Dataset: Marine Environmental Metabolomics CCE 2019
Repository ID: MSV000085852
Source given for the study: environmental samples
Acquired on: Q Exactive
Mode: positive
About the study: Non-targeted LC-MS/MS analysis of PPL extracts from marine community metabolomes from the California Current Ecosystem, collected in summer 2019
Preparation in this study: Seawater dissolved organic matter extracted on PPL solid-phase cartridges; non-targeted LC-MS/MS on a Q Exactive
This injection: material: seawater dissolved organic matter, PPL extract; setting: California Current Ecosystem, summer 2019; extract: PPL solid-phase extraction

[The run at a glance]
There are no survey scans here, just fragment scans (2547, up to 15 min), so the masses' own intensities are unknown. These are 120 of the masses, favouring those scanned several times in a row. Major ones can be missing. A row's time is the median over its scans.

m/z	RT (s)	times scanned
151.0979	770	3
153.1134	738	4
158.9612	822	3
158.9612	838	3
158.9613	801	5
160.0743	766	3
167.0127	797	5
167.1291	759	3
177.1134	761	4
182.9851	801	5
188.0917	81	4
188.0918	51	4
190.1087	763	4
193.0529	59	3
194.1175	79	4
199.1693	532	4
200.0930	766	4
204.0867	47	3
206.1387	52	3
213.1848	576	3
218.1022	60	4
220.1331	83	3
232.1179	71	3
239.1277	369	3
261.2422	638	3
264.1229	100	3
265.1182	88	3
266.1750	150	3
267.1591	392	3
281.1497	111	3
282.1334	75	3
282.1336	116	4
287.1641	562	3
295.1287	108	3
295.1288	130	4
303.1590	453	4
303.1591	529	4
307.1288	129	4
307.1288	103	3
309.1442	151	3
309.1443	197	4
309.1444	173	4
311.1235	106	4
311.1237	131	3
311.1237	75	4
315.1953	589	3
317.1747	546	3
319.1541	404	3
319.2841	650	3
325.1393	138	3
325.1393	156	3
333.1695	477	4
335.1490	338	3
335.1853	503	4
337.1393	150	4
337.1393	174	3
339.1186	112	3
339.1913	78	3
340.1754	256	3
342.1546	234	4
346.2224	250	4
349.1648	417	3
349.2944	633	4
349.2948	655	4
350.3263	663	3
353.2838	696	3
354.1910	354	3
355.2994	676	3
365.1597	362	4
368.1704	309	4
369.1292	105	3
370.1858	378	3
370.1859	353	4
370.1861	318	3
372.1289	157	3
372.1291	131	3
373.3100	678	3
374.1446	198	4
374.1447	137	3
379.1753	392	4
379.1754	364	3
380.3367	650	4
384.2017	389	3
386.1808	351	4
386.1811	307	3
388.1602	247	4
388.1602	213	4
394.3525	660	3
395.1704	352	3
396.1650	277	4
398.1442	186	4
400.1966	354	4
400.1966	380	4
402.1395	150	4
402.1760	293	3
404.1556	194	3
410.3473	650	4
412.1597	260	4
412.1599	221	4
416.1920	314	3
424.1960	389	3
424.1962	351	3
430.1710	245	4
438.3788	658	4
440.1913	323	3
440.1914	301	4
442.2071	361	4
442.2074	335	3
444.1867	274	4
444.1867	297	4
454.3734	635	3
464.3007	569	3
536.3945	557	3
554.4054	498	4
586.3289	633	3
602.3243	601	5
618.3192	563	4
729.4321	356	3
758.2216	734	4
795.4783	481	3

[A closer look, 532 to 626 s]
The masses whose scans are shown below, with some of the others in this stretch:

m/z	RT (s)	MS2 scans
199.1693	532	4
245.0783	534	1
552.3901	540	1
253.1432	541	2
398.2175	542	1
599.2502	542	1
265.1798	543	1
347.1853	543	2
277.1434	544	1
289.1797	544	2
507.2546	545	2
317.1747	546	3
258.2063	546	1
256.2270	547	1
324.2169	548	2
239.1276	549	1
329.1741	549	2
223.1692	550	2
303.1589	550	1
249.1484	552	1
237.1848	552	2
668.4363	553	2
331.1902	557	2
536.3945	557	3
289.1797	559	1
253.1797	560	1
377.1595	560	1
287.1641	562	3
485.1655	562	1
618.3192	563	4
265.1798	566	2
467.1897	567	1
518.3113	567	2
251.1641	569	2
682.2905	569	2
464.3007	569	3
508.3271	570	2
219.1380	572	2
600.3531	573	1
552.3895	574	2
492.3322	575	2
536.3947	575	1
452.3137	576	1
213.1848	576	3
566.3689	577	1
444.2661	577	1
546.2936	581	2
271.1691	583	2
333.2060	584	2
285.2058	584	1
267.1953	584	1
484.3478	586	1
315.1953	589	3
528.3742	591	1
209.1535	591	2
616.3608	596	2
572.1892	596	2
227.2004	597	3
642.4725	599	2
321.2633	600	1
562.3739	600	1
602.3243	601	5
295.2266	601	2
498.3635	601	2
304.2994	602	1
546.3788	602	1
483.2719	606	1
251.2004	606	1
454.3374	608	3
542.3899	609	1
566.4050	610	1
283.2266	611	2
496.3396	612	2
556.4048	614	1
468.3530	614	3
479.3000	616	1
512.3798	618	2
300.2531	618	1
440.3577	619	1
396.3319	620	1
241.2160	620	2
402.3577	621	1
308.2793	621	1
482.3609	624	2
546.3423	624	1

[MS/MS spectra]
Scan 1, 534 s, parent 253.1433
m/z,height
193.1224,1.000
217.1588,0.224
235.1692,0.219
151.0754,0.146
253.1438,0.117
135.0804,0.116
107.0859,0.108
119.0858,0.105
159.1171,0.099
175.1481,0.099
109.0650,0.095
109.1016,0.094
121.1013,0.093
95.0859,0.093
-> Ion C14H21O4+, likely [M+H]+ of C14H20O4; structure open. Estimated probability 0.71.

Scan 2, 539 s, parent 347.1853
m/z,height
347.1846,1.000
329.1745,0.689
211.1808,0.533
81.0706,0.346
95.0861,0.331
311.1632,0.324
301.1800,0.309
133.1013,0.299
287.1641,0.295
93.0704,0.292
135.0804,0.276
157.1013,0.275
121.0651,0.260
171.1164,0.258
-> The ion is C20H27O5+. Estimated probability 0.99.

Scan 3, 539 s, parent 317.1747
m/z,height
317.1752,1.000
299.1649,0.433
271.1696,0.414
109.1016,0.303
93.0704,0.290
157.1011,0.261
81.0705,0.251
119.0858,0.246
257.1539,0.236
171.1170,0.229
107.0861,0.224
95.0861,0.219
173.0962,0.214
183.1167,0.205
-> The ion is C19H25O4+. Estimated probability 0.99.

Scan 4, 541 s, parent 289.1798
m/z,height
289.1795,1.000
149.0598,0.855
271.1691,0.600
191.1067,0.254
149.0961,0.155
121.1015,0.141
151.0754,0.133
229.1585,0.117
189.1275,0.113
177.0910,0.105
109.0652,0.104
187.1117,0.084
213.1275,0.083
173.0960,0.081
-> The ion is C18H25O3+. Estimated probability 1.00.

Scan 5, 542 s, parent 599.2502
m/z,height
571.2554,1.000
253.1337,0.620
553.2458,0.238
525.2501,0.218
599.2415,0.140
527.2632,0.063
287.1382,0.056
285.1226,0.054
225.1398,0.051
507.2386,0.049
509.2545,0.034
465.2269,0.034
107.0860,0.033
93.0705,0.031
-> Fragment formulas: 571.2554 C32H35N4O6+, 553.2458 C32H33N4O5+, 253.1337 C16H17N2O+. The ion is C33H35N4O7+. Estimated probability 0.97. Likely class: Tetrapyrroles and derivatives.

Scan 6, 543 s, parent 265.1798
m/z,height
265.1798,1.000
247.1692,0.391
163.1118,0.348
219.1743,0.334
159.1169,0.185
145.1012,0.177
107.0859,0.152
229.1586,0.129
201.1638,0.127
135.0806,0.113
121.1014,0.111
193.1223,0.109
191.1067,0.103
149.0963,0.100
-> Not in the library, but it fragments like 6-Oxocativic acid (CC1=CC(=O)C2C(C)(C)CCCC2(C)C1CCC(C)CC(=O)O) offset by -56.0626 = -C4H8. Ion C16H25O3+, neutral C16H24O3. Treat the relationship as a lead only.

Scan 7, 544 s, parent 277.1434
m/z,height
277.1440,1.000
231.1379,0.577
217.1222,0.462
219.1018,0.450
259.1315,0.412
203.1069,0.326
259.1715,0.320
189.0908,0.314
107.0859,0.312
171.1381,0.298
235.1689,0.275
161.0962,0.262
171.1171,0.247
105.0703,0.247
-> Fragments: 231.1379 C15H19O2+, 217.1222 C14H17O2+. The ion is C16H21O4+. Estimated probability 1.00.

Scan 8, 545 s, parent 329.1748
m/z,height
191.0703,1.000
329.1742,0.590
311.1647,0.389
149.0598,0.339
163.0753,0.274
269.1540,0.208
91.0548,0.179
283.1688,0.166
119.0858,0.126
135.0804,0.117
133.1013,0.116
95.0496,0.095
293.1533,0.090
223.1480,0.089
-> The ion is C20H25O4+. Estimated probability 1.00.

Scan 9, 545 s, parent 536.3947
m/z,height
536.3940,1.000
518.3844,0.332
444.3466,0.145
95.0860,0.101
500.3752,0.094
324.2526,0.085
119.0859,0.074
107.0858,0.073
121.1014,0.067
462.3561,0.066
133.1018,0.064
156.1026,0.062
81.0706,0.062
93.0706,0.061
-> The ion is C31H54NO6+. Estimated probability 0.99.

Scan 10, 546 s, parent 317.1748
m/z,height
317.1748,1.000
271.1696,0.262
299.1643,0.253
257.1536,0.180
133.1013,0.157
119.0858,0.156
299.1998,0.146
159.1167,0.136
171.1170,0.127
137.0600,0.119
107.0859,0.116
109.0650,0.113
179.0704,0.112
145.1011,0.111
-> Ion C19H25O4+, likely [M+H]+ of C19H24O4; structure open. Estimated probability 0.72.

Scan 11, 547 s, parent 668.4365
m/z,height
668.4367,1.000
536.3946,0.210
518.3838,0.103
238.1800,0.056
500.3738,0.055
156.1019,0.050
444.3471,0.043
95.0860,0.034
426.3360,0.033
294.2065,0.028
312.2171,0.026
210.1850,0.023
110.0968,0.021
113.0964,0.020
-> Best ion formula, uncertain: C36H62NO10+. Estimated probability 0.75.

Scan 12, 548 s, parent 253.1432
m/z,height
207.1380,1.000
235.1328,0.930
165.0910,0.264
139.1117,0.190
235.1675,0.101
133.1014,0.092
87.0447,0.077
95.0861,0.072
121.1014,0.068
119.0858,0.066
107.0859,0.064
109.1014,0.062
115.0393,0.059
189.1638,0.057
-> Assigned product ions: 235.1328 C14H19O3+, 207.1380 C13H19O2+, 119.0858 C9H11+, 109.1014 C8H13+, 107.0859 C8H11+, 95.0861 C7H11+. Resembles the [M+H]+ spectrum of a known compound (CC(C(=O)O)=C1CCC2(C)CCC(O)C(C)C2C1=O, m/z 267.1591); the precursor differs by -CH2. Formula C14H20O4, [M+H]+. The formula is firmer than the structure.

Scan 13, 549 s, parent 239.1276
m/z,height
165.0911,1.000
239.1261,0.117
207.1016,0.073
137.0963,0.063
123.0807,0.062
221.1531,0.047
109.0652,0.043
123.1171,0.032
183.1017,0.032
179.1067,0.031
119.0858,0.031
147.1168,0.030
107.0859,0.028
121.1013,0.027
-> Peaks explained: 207.1016 C12H15O3+, 165.0911 C10H13O2+, 137.0963 C9H13O+. Ion C13H19O4+, likely [M+H]+ of C13H18O4; structure open. Estimated probability 0.85.

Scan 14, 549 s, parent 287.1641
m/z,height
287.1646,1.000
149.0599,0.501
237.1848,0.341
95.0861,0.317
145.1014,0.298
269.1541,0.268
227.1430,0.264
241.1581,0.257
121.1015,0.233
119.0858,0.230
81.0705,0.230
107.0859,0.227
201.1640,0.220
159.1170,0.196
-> The ion is C18H23O3+. Estimated probability 0.99.

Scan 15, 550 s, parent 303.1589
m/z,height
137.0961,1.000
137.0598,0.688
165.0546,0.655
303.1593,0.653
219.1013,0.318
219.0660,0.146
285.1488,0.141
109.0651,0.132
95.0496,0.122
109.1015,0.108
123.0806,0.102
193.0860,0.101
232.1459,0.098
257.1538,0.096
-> The ion is C18H23O4+. Estimated probability 1.00.

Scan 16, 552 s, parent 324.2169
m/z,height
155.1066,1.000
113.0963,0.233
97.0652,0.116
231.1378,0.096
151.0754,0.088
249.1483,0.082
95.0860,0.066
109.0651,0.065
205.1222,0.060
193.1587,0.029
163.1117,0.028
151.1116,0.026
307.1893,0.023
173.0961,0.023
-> Peaks explained: 231.1378 C15H19O2+, 155.1066 C9H15O2+, 113.0963 C7H13O+, 97.0652 C6H9O+. The ion is C18H30NO4+. Estimated probability 1.00.

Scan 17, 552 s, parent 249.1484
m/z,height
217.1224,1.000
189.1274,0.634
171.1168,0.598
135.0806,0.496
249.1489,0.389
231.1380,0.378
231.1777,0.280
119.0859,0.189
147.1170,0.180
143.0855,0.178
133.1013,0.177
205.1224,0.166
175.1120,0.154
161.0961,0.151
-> Peaks explained: 217.1224 C14H17O2+, 189.1274 C13H17O+. The ion is C15H21O3+. Estimated probability 1.00.

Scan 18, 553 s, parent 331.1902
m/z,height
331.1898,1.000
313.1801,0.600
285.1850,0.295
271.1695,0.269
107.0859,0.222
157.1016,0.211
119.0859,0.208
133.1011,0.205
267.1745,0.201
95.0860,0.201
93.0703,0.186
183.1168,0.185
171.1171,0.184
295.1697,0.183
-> The ion is C20H27O4+. Estimated probability 1.00.

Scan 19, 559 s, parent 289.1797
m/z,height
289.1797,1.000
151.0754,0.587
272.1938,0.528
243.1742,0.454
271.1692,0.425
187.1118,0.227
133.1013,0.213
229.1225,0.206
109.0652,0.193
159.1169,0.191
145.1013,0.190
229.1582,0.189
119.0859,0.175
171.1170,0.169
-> The ion is C18H25O3+. Estimated probability 0.99.

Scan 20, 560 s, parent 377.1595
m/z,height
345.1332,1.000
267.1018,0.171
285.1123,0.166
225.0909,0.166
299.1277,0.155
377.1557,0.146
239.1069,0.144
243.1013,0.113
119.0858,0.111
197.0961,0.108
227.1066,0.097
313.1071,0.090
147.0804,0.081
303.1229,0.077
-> Peaks explained: 345.1332 C19H21O6+, 285.1123 C17H17O4+, 267.1018 C17H15O3+, 225.0909 C15H13O2+. The ion is C20H25O7+. Estimated probability 0.98.

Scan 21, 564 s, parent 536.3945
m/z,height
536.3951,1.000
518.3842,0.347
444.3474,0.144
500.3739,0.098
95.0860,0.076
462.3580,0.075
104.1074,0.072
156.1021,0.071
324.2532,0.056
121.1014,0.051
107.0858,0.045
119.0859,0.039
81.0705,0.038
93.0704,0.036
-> The ion is C31H54NO6+. Estimated probability 1.00.

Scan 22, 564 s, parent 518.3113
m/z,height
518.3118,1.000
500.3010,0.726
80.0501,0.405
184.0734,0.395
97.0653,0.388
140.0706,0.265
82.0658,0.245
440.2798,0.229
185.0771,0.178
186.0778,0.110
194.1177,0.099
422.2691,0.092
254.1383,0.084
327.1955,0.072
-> Assigned ions: 500.3010 C29H42NO6+, 80.0501 C5H6N+. Formula C29H43NO7 ([M+H]+), rings plus double bonds: 9. No structure assigned.

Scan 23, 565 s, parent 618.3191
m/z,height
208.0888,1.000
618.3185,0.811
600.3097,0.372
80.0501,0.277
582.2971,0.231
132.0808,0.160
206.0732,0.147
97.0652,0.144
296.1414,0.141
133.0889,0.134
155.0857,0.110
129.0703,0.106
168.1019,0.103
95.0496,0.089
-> Formula C33H40FN7O4 ([M+H]+), rings plus double bonds: 17. No structure assigned.

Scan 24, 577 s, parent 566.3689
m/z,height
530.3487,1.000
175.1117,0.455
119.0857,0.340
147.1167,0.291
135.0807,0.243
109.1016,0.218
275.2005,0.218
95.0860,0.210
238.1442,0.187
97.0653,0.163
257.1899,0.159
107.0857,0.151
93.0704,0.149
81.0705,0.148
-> The ion is C31H52NO8+. Estimated probability 0.96.

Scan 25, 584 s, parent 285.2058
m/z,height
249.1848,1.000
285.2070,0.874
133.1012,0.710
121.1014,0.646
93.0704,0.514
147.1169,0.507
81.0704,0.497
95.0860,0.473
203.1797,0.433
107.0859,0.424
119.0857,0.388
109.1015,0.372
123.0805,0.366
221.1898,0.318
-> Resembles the [M+H-H2O]+ spectrum of FA 18:2;O3 (m/z 311.2217); the precursor differs by -C2H2. Ion formula C16H29O4+. Treat the relationship as a lead only.

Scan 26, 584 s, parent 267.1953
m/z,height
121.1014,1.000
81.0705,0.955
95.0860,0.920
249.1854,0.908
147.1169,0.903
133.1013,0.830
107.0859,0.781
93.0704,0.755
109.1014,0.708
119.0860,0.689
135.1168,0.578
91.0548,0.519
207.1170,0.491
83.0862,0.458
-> Level 3: related to the [M+H]+ ion of 1-methyl-4-(6-methylhept-5-en-2-yl)-2,3-dioxabicyclo[2.2.2]oct-5-ene, CC(C)=CCCC(C)C12C=CC(C)(CC1)OO2, with +CH2O (+30.0106 Da). Ion C16H27O3+, neutral C16H26O3. The formula is firmer than the structure.

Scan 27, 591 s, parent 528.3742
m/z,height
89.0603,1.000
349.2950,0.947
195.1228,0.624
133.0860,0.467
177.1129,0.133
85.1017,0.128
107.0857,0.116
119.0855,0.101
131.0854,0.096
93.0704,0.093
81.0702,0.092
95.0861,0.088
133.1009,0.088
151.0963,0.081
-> Fragment formulas: 349.2950 C19H41O5+, 195.1228 C8H19O5+, 177.1129 C8H17O4+, 89.0603 C4H9O2+. Ion C25H54NO10+, likely [M+NH4]+ of C25H50O10; structure open. Estimated probability 0.99. Likely class: Organooxygen compounds.
Ranked candidates for C25H50O10 [M+NH4]+: 10% CCCCCCCCCCCOCCOCCOCCOCCOC1OC(CO)C(O)C(O)C1O (in silico); 90% something else

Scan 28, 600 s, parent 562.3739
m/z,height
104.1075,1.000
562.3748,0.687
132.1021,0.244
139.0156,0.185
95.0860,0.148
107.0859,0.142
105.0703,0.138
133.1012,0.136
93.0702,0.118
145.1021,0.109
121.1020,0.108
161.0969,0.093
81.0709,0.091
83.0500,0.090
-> The ion is C32H52NO7+. Estimated probability 1.00.

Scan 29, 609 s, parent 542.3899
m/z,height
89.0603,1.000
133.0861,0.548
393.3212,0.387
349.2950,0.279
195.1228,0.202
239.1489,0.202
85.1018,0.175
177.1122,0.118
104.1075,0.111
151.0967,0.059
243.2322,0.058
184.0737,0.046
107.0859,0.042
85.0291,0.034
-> Fragments: 393.3212 C21H45O6+, 349.2950 C19H41O5+, 239.1489 C10H23O6+, 195.1228 C8H19O5+, 89.0603 C4H9O2+, 85.1018 C6H13+. Ion C26H56NO10+, likely [M+NH4]+ of C26H52O10; structure open. Estimated probability 0.99. Likely class: Organooxygen compounds.

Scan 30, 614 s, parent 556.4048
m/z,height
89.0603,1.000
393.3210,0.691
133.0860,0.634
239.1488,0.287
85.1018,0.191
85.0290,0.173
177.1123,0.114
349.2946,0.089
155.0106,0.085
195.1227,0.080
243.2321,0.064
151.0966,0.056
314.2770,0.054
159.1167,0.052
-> Peaks explained: 393.3210 C21H45O6+, 239.1488 C10H23O6+, 177.1123 C8H17O4+, 89.0603 C4H9O2+, 85.1018 C6H13+, 85.0290 C4H5O2+. Ion C27H58NO10+, likely [M+NH4]+ of C27H54O10; structure open. Estimated probability 0.99. Likely class: Organooxygen compounds.

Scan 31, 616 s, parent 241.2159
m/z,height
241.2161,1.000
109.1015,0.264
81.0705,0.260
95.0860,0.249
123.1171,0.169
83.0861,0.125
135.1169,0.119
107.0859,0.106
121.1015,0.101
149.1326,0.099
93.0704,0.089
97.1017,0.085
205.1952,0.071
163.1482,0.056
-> Peaks explained: 123.1171 C9H15+, 109.1015 C8H13+, 95.0860 C7H11+, 81.0705 C6H9+. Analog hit: FA 20:2 | [M+H]+ | delta -68.0626 | -C5H8. Formula C15H28O2, [M+H]+. The formula is firmer than the structure.

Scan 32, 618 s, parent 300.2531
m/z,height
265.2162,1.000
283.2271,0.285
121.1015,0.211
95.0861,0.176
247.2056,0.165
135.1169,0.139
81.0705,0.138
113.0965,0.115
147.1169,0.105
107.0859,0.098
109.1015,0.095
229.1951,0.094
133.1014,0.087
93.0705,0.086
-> The ion is C17H34NO3+. Estimated probability 1.00.

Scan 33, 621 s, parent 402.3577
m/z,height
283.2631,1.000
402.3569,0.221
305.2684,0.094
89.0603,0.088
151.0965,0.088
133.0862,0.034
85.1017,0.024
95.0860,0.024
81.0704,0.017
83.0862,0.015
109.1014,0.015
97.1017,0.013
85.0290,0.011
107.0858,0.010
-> Assigned ions: 305.2684 C17H37O4+, 283.2631 C18H35O2+, 151.0965 C6H15O4+. Best ion formula, uncertain: C23H48NO4+. Estimated probability 0.74.

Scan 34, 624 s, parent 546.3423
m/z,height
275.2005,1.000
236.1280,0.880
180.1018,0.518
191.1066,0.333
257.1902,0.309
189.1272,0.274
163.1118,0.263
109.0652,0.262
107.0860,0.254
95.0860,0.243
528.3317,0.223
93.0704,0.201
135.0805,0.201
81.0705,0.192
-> The ion is C31H48NO7+. Estimated probability 0.96.

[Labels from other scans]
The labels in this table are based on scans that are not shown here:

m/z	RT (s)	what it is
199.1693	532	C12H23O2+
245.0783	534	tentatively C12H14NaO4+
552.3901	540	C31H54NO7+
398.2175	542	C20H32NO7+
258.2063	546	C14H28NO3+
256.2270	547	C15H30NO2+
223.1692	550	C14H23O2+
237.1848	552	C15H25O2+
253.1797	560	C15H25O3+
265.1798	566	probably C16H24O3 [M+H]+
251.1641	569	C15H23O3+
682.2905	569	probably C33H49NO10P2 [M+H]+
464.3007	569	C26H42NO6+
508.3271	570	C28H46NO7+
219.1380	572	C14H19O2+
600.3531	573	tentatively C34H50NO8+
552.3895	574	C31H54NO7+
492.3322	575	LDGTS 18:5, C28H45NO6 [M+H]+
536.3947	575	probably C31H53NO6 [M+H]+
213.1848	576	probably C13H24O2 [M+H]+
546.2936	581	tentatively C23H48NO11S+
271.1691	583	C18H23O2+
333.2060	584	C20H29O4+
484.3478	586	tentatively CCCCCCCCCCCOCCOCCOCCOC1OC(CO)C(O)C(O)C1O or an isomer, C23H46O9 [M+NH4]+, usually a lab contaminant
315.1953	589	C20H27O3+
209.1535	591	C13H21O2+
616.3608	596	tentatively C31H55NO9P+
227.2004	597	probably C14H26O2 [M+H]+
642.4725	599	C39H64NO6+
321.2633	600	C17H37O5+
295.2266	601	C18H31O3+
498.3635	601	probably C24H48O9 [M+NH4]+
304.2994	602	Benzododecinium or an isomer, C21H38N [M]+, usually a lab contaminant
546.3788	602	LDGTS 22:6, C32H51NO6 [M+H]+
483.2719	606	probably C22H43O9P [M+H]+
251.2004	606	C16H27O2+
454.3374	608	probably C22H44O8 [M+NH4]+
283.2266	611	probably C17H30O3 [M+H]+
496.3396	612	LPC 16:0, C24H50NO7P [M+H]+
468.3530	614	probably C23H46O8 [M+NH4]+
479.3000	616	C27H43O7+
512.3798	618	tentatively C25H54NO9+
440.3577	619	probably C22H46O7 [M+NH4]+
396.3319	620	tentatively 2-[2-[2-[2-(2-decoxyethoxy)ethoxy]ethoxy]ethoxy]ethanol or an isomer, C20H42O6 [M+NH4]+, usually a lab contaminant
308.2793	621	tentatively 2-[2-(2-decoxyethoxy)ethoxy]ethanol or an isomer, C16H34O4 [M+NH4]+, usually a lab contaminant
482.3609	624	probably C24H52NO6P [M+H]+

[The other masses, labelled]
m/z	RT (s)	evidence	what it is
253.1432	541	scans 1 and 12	probably C14H20O4 [M+H]+
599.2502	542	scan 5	C33H35N4O7+
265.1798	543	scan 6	C16H25O3+
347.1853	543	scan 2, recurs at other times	C20H27O5+ (perhaps background, or a peak's tail)
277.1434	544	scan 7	C16H21O4+
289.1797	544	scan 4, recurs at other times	C18H25O3+ (perhaps background, or a peak's tail)
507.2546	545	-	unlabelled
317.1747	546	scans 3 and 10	probably C19H24O4 [M+H]+
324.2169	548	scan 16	C18H30NO4+
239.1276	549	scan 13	probably C13H18O4 [M+H]+
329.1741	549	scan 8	C20H25O4+
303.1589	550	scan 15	C18H23O4+
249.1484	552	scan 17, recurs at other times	C15H21O3+ (perhaps background, or a peak's tail)
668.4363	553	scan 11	tentatively C36H62NO10+
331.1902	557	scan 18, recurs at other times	C20H27O4+ (perhaps background, or a peak's tail)
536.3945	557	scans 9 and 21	C31H54NO6+
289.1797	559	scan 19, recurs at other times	C18H25O3+ (perhaps background, or a peak's tail)
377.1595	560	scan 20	C20H25O7+
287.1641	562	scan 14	C18H23O3+
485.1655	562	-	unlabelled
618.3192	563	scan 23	probably C33H40FN7O4 [M+H]+
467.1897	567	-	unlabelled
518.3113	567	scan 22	probably C29H43NO7 [M+H]+
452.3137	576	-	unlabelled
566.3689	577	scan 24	C31H52NO8+
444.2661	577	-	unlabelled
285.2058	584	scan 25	C16H29O4+
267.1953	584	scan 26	probably C16H26O3 [M+H]+
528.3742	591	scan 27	probably C25H50O10 [M+NH4]+
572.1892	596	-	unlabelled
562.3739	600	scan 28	C32H52NO7+
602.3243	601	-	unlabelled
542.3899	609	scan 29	probably C26H52O10 [M+NH4]+
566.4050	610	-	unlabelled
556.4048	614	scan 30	probably C27H54O10 [M+NH4]+
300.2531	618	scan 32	C17H34NO3+
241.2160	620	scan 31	probably C15H28O2 [M+H]+
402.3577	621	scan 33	tentatively C23H48NO4+
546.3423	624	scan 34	C31H48NO7+